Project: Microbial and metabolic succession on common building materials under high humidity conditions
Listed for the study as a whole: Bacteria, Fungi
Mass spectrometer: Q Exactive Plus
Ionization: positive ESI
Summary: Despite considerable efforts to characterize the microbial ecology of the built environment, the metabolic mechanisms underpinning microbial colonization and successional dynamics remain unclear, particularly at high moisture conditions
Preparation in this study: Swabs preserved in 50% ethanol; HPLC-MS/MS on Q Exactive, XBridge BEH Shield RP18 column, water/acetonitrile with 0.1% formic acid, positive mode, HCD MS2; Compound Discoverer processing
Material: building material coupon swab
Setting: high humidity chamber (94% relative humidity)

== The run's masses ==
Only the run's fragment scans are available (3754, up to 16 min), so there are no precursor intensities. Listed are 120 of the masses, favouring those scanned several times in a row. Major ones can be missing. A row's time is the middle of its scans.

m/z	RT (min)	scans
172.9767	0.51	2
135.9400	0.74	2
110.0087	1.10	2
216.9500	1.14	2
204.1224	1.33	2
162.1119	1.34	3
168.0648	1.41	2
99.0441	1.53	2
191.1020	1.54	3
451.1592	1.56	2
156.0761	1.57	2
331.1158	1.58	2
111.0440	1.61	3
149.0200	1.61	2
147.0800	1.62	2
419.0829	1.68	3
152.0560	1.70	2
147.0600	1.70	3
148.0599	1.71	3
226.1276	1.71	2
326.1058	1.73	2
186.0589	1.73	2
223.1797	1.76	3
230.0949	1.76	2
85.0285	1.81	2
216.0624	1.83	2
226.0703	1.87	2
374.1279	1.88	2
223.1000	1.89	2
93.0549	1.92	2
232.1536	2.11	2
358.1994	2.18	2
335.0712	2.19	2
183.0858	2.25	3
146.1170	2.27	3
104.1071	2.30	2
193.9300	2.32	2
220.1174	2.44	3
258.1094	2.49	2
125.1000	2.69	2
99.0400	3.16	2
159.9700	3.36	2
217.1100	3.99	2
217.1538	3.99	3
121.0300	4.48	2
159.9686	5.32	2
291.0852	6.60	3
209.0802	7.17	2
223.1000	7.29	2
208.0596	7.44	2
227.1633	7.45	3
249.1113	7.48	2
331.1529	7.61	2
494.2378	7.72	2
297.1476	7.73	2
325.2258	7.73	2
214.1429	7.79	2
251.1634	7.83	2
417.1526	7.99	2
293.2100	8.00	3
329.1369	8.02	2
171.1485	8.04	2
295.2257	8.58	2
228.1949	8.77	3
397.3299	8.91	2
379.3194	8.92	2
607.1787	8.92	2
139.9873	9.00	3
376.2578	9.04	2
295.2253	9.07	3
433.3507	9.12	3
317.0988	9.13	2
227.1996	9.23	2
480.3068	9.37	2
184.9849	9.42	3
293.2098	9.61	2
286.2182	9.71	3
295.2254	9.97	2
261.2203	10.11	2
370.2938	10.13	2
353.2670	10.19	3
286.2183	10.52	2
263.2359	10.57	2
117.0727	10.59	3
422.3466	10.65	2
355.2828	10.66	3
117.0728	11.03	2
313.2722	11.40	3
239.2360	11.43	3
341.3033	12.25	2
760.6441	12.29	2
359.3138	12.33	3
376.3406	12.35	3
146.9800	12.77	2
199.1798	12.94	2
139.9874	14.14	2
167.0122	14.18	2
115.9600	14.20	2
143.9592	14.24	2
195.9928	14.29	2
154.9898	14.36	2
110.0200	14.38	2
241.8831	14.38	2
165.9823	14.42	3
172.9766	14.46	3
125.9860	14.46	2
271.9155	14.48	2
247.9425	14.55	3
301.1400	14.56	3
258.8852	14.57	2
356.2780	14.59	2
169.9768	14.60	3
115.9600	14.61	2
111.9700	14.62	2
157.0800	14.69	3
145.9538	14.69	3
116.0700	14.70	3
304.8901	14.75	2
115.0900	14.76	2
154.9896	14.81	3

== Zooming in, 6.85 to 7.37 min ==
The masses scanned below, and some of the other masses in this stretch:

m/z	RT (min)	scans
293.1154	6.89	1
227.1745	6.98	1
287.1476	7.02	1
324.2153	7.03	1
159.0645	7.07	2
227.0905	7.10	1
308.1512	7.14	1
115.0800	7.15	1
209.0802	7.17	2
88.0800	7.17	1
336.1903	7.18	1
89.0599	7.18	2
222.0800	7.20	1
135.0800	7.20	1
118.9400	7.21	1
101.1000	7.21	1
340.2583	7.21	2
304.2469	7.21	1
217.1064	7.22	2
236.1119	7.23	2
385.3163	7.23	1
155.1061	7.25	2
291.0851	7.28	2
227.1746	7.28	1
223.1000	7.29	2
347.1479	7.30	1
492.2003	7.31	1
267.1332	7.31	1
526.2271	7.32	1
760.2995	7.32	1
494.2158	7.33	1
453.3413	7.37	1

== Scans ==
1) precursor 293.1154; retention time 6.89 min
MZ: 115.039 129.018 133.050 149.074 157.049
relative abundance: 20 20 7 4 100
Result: Low-mass fragments fit 115.039 C5H7O3+. Tentative formulas, best first: C12H22O6P+ 0.11.

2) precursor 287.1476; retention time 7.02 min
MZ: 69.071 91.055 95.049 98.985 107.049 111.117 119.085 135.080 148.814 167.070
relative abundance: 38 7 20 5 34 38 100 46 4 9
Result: Tentative composition C14H23O6+. Estimated probability 0.51.
Assigned peaks:
69.071 C5H9+
91.055 C7H7+
95.049 C6H7O+
107.049 C7H7O+
111.117 C8H15+
119.085 C9H11+
135.080 C9H11O+
167.070 C9H11O3+

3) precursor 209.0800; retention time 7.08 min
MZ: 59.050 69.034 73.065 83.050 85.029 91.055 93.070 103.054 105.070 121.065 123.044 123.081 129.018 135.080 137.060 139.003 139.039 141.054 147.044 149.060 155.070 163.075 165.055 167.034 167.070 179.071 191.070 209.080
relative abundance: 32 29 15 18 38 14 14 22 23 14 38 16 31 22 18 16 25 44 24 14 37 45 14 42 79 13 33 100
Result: Ion formula C11H13O4+; adduct and structure open. Estimated probability 1.00.
Assigned peaks:
59.050 C3H7O+
69.034 C4H5O+
73.065 C4H9O+
83.050 C5H7O+
85.029 C4H5O2+
91.055 C7H7+
93.070 C7H9+
103.054 C8H7+
105.070 C8H9+
121.065 C8H9O+
123.044 C7H7O2+
123.081 C8H11O+
129.018 C5H5O4+
135.080 C9H11O+
137.060 C8H9O2+
139.039 C7H7O3+
141.054 C7H9O3+
147.044 C9H7O2+
149.060 C9H9O2+
155.070 C8H11O3+
163.075 C10H11O2+
165.055 C9H9O3+
167.034 C8H7O4+
167.070 C9H11O3+
179.071 C10H11O3+
191.070 C11H11O3+
209.080 C11H13O4+ (precursor)

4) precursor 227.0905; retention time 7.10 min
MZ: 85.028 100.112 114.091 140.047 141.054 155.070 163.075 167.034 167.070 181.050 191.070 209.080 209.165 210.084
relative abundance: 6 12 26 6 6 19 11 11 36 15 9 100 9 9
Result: Likely formula C11H14O5 ([M+H]+, ion C11H15O5+). Estimated probability 0.99.
Assigned peaks:
85.028 C4H5O2+
141.054 C7H9O3+
155.070 C8H11O3+
163.075 C10H11O2+
167.034 C8H7O4+
167.070 C9H11O3+
181.050 C9H9O4+
191.070 C11H11O3+
209.080 C11H13O4+

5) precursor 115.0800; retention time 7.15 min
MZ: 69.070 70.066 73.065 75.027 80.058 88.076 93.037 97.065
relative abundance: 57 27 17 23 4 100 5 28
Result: Unknown.

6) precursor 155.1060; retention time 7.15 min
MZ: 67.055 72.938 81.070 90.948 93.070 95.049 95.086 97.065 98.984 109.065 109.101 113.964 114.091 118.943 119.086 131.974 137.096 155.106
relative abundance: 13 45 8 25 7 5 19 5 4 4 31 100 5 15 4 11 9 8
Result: Likely formula C9H14O2 ([M+H]+, ion C9H15O2+). Some main peaks are unassigned, so the spectrum may be mixed.

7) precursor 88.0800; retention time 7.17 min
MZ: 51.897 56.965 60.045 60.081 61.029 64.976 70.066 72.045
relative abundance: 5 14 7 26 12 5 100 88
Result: Unknown.

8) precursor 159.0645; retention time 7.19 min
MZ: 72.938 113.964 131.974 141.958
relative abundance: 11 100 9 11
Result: Ion formula C7H11O4+; adduct and structure open. May be an in-source fragment. Some main peaks are unassigned, so the spectrum may be mixed.

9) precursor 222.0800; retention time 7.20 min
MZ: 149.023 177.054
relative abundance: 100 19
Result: Reads as metal adduct ion. Estimated probability 0.58.

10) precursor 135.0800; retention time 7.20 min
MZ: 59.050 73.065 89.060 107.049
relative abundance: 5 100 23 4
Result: Ion formula C9H11O+; adduct and structure open.

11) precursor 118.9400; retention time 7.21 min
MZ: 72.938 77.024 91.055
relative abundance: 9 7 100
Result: Not annotated.

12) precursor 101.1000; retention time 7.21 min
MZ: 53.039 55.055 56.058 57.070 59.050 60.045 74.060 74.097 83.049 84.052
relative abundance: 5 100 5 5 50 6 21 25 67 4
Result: Not annotated.

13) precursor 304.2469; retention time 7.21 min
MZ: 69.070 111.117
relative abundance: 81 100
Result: Likely 2,2,4-Trimethyl-1,3-pentadienol diisobutyrate, CC(C)C(=O)OCC(C)(C)C(OC(=O)C(C)C)C(C)C (C16H30O4, [M+NH4]+). Estimated probability 0.74. Class: Carboxylic acids and derivatives.
Possible structures for C16H30O4 [M+NH4]+ (probability):
2,2,4-Trimethyl-1,3-pentadienol diisobutyrate, CC(C)C(=O)OCC(C)(C)C(OC(=O)C(C)C)C(C)C: 0.74
something else: 0.26
Assigned peaks:
69.070 C5H9+
111.117 C8H15+

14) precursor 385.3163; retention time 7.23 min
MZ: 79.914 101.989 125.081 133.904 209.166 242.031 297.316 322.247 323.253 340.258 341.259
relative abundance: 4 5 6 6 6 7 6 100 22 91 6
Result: Low-mass fragments fit 125.081 C5H9N4+. Tentative formulas, best first: C20H41N4O3+ 0.20.

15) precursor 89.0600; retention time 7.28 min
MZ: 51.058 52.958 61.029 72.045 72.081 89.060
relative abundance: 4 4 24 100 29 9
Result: Neutral losses: C2H4 to 61.029. Low-mass fragments fit 61.029 C2H5O2+.

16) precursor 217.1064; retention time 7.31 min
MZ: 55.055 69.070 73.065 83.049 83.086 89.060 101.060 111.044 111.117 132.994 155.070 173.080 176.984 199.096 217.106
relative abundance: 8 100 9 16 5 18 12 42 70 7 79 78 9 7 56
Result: Likely formula C10H16O5 ([M+H]+, ion C10H17O5+). Estimated probability 0.88.
Assigned peaks:
55.055 C4H7+
69.070 C5H9+
73.065 C4H9O+
83.049 C5H7O+
83.086 C6H11+
89.060 C4H9O2+
101.060 C5H9O2+
111.044 C6H7O2+
111.117 C8H15+
155.070 C8H11O3+
173.080 C8H13O4+
199.096 C10H15O4+
217.106 C10H17O5+ (precursor)

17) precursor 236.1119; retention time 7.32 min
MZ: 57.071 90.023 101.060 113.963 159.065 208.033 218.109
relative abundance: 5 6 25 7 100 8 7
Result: Likely triacetin, CC(=O)OCC(COC(C)=O)OC(C)=O (C9H14O6, [M+NH4]+). Estimated probability 0.72. Class: Carboxylic acids and derivatives.
Possible structures for C9H14O6 [M+NH4]+ (probability):
triacetin, CC(=O)OCC(COC(C)=O)OC(C)=O: 0.72
1,1-diacetyloxypropan-2-yl acetate, CC(=O)OC(C)C(OC(C)=O)OC(C)=O: 0.06
something else: 0.22
Assigned peaks:
57.071 C4H9+
101.060 C5H9O2+
159.065 C7H11O4+

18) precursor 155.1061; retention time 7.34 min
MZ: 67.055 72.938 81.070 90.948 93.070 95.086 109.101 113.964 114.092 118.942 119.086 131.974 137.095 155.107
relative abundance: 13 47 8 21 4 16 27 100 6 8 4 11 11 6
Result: Likely formula C9H14O2 ([M+H]+, ion C9H15O2+). Some main peaks are unassigned, so the spectrum may be mixed.

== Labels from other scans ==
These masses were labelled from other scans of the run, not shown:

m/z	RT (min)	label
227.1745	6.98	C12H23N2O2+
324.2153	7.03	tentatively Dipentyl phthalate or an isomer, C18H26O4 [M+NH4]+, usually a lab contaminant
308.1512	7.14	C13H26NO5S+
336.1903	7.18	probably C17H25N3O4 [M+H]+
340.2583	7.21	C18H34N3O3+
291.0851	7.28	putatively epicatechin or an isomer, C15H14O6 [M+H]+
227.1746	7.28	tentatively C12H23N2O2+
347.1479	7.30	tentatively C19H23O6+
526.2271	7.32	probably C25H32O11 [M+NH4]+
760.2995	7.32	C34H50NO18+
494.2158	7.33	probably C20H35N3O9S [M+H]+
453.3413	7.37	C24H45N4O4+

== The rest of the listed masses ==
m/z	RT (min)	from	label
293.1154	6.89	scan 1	unknown
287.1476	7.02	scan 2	tentatively C14H23O6+
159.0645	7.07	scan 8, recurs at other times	probably C7H11O4+ (the spectrum may be mixed) (perhaps background, or a peak's tail)
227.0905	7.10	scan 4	probably C11H14O5 [M+H]+
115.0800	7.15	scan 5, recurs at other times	unknown (perhaps background, or a peak's tail)
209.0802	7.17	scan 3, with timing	probably [M+H-H2O]+ of the molecule that gives 227.0905 (C11H14O5)
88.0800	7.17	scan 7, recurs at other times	unknown (perhaps background, or a peak's tail)
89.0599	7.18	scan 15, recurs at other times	unknown (perhaps background, or a peak's tail)
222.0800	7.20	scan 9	probably a metal adduct ion
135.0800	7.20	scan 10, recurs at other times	probably C9H11O+ (perhaps background, or a peak's tail)
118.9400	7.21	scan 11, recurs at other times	unknown (perhaps background, or a peak's tail)
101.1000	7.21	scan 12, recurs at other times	unknown (perhaps background, or a peak's tail)
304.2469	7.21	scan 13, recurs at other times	likely 2,2,4-Trimethyl-1,3-pentadienol diisobutyrate, C16H30O4 [M+NH4]+, usually a lab contaminant (perhaps background, or a peak's tail)
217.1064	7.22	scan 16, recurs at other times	probably C10H16O5 [M+H]+ (perhaps background, or a peak's tail)
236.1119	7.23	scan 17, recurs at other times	likely triacetin, C9H14O6 [M+NH4]+ (perhaps background, or a peak's tail)
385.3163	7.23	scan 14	unknown
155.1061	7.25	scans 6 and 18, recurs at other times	probably C9H14O2 [M+H]+ (the spectrum may be mixed) (perhaps background, or a peak's tail)
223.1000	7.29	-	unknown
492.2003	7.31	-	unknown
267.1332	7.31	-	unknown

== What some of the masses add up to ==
- At 7.10 min, 2 masses probably come from one molecule, C11H14O5: 227.0905 [M+H]+ and 209.0802 [M+H-H2O]+.